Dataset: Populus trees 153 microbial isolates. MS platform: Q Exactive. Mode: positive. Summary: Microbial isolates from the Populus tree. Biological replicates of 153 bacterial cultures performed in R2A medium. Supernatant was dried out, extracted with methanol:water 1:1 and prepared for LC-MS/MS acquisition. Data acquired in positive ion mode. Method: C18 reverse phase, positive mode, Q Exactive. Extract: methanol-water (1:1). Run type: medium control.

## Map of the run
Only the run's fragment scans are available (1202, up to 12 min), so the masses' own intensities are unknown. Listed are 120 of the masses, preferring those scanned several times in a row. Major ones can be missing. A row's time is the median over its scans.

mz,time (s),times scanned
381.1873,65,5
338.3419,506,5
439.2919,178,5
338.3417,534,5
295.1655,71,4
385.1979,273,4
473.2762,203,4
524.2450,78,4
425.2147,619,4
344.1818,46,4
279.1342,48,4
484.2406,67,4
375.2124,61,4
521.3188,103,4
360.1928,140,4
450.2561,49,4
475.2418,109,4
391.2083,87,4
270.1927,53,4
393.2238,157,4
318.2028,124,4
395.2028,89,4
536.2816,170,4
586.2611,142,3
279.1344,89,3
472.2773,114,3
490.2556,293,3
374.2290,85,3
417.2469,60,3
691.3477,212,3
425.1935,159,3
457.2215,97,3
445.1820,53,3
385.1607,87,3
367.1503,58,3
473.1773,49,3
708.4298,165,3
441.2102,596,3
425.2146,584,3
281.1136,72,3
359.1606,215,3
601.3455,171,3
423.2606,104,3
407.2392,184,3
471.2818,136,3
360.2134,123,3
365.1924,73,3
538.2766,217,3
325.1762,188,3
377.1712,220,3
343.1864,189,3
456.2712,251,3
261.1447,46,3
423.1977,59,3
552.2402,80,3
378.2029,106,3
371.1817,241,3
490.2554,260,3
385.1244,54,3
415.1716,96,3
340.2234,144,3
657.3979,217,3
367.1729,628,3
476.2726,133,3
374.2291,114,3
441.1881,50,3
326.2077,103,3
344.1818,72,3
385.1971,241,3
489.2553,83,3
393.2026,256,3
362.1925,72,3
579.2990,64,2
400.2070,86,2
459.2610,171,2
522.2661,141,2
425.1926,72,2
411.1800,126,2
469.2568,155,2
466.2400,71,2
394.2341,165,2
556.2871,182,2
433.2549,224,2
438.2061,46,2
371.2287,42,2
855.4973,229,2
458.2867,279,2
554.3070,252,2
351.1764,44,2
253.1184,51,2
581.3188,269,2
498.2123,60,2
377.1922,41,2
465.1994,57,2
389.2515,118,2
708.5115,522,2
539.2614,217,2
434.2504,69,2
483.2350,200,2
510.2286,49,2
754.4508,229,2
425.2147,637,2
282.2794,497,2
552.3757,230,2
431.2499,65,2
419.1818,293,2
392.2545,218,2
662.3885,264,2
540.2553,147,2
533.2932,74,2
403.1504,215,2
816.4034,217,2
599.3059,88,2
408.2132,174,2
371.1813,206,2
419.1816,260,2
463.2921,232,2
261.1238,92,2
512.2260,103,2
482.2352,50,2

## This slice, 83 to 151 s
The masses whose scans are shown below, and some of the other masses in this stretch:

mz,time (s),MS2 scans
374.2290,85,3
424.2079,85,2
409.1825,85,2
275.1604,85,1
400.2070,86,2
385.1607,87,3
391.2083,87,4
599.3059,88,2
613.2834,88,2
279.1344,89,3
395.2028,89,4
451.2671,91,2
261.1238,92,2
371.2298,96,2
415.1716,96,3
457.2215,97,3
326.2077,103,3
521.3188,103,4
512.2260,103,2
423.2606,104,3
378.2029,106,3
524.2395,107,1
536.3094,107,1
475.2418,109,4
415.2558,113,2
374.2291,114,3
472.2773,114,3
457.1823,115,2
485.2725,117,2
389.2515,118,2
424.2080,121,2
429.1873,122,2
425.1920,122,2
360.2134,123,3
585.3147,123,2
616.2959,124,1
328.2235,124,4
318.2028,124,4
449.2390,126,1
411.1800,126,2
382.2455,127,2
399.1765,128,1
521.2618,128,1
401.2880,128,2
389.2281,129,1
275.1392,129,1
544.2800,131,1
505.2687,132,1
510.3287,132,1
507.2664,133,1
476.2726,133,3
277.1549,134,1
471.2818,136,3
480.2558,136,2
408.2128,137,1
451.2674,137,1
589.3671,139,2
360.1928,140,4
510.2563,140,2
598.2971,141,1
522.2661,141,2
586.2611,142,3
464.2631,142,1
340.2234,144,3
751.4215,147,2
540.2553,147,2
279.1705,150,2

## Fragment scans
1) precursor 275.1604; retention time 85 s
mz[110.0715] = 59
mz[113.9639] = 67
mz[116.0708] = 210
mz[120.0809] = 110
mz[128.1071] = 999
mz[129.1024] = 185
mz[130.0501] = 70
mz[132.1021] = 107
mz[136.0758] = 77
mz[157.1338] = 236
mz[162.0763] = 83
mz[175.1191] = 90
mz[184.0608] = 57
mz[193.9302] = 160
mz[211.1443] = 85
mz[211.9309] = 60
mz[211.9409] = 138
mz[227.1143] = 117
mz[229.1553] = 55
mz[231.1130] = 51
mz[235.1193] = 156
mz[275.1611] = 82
Ion formula probably C12H23N2O5+. Likely class: Carboxylic acids and derivatives.

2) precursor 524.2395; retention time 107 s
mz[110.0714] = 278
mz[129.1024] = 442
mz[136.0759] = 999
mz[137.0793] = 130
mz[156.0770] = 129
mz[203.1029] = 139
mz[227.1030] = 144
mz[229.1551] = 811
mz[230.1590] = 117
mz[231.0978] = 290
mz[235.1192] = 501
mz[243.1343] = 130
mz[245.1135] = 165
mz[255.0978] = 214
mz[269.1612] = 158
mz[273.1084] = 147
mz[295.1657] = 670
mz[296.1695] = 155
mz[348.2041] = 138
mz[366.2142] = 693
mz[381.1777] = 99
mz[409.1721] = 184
By mass alone: 156.0770 C6H10N3O2+, 110.0714 C5H8N3+. Possible markers: 110.0714 (histidine immonium).

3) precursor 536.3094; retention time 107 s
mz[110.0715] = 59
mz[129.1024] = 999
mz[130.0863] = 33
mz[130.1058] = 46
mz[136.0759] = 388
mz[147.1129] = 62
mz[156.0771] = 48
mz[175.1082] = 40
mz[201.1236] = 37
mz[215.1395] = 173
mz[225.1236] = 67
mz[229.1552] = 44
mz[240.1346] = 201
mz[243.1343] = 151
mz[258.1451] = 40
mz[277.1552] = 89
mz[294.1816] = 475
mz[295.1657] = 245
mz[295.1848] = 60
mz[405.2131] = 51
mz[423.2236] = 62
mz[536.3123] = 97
Likely formula C26H41N5O7 ([M+H]+, ion C26H42N5O7+). A better scan would help confirm this.

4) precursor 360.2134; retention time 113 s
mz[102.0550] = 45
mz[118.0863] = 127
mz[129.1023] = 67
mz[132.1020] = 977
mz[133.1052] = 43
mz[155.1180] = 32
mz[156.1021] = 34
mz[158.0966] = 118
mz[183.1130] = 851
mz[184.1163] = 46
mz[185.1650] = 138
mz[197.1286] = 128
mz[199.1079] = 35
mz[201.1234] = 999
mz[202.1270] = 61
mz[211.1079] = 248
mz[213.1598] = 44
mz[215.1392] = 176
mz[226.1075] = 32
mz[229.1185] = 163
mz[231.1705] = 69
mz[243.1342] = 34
Tentatively Glu-Val-Leu, CC(C)CC(NC(=O)C(NC(=O)C(N)CCC(=O)O)C(C)C)C(=O)O or a related isomer (C16H29N3O6, [M+H]+).

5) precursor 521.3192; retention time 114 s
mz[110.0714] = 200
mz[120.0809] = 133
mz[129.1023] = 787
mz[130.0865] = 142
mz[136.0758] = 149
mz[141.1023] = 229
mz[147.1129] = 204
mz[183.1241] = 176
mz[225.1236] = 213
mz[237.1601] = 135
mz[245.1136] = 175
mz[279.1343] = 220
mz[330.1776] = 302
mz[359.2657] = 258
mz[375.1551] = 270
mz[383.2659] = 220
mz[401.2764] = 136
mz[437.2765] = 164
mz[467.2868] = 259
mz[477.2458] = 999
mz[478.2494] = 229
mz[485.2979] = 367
Ion formula probably C23H45N4O9+. A better scan would help confirm this.

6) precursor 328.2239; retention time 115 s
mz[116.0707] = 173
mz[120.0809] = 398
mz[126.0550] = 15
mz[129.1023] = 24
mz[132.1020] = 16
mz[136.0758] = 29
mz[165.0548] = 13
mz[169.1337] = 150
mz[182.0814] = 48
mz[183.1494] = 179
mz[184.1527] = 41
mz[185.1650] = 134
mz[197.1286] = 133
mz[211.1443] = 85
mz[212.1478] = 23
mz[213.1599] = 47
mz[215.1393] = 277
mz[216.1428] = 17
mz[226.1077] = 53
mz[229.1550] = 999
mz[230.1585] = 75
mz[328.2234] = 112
Tentatively Diprotin B, CC(C)CC(NC(=O)C1CCCN1C(=O)C(N)C(C)C)C(=O)O or a related isomer (C16H29N3O4, [M+H]+). Likely class: Carboxylic acids and derivatives.
Structure candidates for C16H29N3O4 [M+H]+, most likely first: 0.38 Diprotin B, CC(C)CC(NC(=O)C1CCCN1C(=O)C(N)C(C)C)C(=O)O; 0.31 CCC(C)C(NC(=O)C1CCCN1C(=O)C(N)C(C)C)C(=O)O; 0.31 not listed

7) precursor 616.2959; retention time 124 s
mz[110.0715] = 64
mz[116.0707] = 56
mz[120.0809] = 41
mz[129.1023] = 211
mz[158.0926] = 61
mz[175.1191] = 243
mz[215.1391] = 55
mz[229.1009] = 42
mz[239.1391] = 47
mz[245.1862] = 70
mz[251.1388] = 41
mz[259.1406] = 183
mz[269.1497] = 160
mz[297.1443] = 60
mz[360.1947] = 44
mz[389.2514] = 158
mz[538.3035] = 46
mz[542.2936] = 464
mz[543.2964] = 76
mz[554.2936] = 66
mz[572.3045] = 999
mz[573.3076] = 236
By mass alone: 158.0926 C6H12N3O2+, 116.0707 C5H10NO2+, 110.0715 C5H8N3+.

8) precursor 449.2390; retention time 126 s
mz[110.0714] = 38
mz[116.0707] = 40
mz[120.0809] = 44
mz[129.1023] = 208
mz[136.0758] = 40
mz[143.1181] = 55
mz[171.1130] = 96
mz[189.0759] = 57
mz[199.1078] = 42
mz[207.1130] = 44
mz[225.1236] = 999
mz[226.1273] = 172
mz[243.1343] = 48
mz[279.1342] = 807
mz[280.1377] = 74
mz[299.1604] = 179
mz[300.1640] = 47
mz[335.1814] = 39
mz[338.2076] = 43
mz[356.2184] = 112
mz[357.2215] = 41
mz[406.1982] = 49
Composition C22H33N4O6+; not identified further.

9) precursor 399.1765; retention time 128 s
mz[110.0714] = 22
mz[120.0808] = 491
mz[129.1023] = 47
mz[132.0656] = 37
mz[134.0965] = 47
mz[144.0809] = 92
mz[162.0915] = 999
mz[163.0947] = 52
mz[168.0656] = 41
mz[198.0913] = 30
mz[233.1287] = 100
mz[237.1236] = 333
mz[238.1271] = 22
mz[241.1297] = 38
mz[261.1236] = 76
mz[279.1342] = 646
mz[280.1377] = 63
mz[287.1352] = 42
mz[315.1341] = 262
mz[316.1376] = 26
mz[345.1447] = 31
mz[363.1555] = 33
Likely formula C18H26N2O8 ([M+H]+, ion C18H27N2O8+).

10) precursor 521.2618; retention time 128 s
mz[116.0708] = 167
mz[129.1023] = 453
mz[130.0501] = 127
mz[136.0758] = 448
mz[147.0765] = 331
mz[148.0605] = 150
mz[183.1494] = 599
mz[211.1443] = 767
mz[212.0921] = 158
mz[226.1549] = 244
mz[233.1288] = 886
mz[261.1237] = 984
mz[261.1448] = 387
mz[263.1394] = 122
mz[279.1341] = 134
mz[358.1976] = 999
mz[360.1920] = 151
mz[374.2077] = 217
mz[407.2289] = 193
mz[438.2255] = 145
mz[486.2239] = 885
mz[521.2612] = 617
Likely formula C25H36N4O8 ([M+H]+, ion C25H37N4O8+). Likely class: Polypeptides.

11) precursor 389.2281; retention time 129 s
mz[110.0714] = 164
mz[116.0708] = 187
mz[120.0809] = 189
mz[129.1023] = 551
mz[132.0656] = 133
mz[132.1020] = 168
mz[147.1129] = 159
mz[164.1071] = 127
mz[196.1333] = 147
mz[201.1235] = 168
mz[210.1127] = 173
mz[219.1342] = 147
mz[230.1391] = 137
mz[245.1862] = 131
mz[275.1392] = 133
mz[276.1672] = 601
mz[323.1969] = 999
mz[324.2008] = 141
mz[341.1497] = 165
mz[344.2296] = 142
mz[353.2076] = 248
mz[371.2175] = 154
Likely formula C18H32N2O7 ([M+H]+, ion C18H33N2O7+).

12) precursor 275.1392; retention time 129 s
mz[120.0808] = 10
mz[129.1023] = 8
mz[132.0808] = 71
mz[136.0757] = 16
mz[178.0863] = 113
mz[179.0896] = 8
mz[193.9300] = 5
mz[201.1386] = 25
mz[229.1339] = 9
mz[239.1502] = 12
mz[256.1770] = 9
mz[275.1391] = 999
Likely formula C15H18N2O3 ([M+H]+, ion C15H19N2O3+).
Structure candidates for C15H18N2O3 [M+H]+, most likely first: 0.16 O=C(O)C1Cc2ccccc2CN1C(=O)C1CCCN1; 0.05 O=C(O)C1c2ccccc2CCN1C(=O)C1CCCN1; 0.03 O=C(O)C1CCCN1C(=O)C1Cc2ccccc2CN1; 0.76 not listed

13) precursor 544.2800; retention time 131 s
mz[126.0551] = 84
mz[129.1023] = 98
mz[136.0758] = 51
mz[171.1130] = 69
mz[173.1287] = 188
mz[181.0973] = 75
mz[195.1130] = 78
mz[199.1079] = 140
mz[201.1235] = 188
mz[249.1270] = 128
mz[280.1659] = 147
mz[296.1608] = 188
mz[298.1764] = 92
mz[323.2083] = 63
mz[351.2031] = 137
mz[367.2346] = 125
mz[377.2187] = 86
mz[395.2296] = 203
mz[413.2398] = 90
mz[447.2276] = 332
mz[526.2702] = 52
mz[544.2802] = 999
Likely formula C24H41N5O7S ([M+H]+, ion C24H42N5O7S+). Likely class: Polypeptides.
Structure candidates for C24H41N5O7S [M+H]+, most likely first: 0.17 CSCCC(NC(=O)C(NC(=O)C(NC(=O)C1CCCN1C(=O)C1CCCN1)C(C)O)C(C)C)C(=O)O (in silico); 0.83 not listed

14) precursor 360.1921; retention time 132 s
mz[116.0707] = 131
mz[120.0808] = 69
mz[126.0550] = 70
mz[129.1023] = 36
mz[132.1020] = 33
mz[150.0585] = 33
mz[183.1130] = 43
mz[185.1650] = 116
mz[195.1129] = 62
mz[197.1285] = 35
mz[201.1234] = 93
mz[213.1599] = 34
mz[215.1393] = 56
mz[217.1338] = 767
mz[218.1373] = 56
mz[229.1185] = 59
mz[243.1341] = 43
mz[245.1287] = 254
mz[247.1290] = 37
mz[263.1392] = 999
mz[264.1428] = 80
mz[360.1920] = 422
Composition C19H26N3O4+; not identified further. Likely class: Polypeptides. May be an in-source fragment.

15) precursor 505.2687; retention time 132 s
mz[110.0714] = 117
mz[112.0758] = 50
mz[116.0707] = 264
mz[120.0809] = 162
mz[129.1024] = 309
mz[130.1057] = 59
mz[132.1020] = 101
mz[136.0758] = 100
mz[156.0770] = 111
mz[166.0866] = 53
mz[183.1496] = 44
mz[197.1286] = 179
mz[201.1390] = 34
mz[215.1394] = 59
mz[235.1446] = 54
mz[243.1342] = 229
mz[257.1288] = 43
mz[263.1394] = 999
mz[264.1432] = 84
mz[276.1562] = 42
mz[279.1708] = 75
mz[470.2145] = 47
Likely formula C25H36N4O7 ([M+H]+, ion C25H37N4O7+).

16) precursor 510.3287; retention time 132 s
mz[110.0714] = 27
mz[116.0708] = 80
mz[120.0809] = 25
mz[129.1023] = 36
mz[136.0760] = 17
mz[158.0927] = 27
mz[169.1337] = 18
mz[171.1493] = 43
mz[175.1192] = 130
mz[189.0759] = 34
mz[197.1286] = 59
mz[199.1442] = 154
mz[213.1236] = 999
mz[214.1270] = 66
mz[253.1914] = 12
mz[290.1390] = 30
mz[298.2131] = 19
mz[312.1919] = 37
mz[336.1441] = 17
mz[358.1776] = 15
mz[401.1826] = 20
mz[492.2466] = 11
Likely formula C25H43N5O6 ([M+H]+, ion C25H44N5O6+). Likely class: Polypeptides.
Structure candidates for C25H43N5O6 [M+H]+, most likely first: 0.49 CC(C)C(N)C(=O)NC(C(=O)NC(C(=O)N1CCCC1C(=O)N1CCCC1C(=O)O)C(C)C)C(C)C; 0.03 CC(C)C(N)C(=O)NC(C(=O)N1CCCC1C(=O)NC(C(=O)N1CCCC1C(=O)O)C(C)C)C(C)C; 0.48 not listed

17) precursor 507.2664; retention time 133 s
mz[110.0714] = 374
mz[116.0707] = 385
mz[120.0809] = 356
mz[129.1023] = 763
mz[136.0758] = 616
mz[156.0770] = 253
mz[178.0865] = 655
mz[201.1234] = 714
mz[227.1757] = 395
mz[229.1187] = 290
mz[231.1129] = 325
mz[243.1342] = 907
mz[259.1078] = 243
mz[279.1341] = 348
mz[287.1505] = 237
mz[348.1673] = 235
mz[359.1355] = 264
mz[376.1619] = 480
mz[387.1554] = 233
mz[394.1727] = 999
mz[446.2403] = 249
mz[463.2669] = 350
Ranked ion formulas (unconfirmed): C21H39N4O10+, score 0.14. By mass alone: 156.0770 C6H10N3O2+, 116.0707 C5H10NO2+, 110.0714 C5H8N3+. Possible markers: 110.0714 (histidine immonium).

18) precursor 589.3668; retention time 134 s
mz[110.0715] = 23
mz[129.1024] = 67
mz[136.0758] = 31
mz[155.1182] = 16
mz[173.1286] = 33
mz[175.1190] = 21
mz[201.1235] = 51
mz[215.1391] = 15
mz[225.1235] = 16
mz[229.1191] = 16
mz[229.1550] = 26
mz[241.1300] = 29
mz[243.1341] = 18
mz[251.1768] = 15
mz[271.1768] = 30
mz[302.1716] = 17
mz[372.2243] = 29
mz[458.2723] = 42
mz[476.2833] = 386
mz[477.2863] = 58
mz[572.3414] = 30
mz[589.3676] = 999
Likely formula C25H48N8O8 ([M+H]+, ion C25H49N8O8+).

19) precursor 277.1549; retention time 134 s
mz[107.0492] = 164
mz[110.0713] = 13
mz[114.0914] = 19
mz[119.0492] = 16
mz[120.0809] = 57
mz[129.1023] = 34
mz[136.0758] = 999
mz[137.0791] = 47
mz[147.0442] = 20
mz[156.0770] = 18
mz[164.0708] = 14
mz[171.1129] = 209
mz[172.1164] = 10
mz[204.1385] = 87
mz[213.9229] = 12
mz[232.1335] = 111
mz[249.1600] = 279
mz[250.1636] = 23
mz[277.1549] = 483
Composition C15H21N2O3+; not identified further. Likely class: Carboxylic acids and derivatives.

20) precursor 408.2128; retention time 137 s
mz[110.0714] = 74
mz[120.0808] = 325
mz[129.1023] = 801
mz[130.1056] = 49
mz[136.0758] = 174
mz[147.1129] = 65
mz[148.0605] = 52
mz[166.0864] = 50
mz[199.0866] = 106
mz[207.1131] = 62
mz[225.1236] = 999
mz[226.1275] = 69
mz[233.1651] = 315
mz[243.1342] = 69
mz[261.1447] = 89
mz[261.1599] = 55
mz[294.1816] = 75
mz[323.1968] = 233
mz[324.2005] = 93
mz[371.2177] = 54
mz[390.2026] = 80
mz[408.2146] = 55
Likely formula C20H29N3O6 ([M+H]+, ion C20H30N3O6+).

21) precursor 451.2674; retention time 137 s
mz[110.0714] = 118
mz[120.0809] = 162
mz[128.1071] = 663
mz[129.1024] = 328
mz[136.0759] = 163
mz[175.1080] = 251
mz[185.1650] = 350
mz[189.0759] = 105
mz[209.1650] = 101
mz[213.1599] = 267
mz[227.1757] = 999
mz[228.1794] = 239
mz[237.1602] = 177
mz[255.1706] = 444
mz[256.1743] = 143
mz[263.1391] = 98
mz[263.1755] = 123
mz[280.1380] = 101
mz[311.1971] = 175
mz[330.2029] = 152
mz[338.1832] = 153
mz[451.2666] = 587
Ion formula probably C21H35N6O5+. The call may need more than this one scan.

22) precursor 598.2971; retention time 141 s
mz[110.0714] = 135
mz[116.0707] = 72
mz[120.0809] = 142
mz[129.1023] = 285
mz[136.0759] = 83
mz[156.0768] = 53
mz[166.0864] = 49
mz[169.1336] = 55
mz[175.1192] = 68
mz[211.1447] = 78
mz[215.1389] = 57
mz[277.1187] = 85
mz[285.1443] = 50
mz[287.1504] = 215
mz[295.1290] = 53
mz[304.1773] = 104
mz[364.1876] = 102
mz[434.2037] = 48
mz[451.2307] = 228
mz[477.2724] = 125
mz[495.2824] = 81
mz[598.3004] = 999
Likely formula C29H39N7O7 ([M+H]+, ion C29H40N7O7+). Likely class: Polypeptides.
Structure candidates for C29H39N7O7 [M+H]+, most likely first: 0.17 N=C(N)NCCCC(NC(=O)C(N)Cc1ccccc1)C(=O)NC(CCC(=O)O)C(=O)NC(Cc1ccccc1)C(=O)O (in silico); 0.83 not listed

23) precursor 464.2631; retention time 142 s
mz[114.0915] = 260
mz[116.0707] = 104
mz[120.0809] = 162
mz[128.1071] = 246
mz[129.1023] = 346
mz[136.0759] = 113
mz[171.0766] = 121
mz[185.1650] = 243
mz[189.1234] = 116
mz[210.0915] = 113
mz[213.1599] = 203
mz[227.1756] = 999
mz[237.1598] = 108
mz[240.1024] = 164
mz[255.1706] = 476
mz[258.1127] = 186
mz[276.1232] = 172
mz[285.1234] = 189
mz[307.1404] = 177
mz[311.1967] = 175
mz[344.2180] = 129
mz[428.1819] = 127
By mass alone: 171.0766 C7H11N2O3+, 128.1071 C7H14NO+, 116.0707 C5H10NO2+, 114.0915 C6H12NO+.

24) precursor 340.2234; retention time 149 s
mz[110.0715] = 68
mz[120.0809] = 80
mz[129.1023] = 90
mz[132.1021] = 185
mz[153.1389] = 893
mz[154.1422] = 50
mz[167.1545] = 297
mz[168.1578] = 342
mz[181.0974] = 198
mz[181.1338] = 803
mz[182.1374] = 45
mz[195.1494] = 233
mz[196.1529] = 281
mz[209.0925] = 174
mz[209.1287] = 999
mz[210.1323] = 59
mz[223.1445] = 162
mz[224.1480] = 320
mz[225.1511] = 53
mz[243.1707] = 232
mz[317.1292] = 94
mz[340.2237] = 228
Likely formula C17H29N3O4 ([M+H]+, ion C17H30N3O4+).

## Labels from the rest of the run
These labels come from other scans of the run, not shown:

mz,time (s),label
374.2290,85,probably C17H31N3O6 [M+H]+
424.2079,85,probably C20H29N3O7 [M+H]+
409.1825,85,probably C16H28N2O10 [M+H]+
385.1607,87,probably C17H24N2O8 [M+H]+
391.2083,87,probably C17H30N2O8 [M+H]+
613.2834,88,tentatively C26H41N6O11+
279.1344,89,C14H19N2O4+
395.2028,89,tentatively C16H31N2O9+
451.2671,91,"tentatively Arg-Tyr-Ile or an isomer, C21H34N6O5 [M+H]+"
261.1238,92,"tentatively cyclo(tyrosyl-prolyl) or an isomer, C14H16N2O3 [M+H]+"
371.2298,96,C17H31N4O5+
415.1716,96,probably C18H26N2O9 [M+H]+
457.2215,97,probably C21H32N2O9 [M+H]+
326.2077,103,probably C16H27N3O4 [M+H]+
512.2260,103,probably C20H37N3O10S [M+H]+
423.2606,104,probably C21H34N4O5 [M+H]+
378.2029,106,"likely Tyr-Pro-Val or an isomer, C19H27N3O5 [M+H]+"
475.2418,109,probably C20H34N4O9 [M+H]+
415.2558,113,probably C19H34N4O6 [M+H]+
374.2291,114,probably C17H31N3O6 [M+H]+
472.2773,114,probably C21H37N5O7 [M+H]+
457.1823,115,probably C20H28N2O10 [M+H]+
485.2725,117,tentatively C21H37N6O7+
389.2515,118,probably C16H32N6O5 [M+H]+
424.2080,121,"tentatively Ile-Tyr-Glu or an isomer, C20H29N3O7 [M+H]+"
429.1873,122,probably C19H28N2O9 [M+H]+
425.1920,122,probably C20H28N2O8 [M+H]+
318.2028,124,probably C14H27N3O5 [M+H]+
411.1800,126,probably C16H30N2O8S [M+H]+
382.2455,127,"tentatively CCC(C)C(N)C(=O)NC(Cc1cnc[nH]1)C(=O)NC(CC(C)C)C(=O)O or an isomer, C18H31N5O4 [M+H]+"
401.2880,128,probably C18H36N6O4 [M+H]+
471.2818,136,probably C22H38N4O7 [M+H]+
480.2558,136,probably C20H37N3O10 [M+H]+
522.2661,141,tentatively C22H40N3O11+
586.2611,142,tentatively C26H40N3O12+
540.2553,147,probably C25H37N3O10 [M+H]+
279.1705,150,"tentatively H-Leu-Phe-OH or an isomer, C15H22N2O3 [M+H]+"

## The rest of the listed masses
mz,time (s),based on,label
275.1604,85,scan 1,tentatively C12H23N2O5+
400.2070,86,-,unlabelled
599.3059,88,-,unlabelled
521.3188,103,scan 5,tentatively C23H45N4O9+
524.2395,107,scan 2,unlabelled
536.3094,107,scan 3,probably C26H41N5O7 [M+H]+
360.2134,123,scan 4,"tentatively Glu-Val-Leu or an isomer, C16H29N3O6 [M+H]+"
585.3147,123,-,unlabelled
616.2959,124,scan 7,unlabelled
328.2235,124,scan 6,"tentatively Diprotin B or an isomer, C16H29N3O4 [M+H]+"
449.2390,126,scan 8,C22H33N4O6+
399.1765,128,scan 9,probably C18H26N2O8 [M+H]+
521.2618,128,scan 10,probably C25H36N4O8 [M+H]+
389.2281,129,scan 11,probably C18H32N2O7 [M+H]+
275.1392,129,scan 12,probably C15H18N2O3 [M+H]+
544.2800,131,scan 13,probably C24H41N5O7S [M+H]+
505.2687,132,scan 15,probably C25H36N4O7 [M+H]+
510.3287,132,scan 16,probably C25H43N5O6 [M+H]+
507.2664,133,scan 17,unlabelled
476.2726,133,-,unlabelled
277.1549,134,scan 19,C15H21N2O3+
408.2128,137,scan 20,probably C20H29N3O6 [M+H]+
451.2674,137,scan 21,tentatively C21H35N6O5+
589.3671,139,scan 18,probably C25H48N8O8 [M+H]+
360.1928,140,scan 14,C19H26N3O4+
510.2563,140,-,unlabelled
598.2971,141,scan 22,probably C29H39N7O7 [M+H]+
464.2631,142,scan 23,unlabelled
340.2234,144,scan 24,probably C17H29N3O4 [M+H]+
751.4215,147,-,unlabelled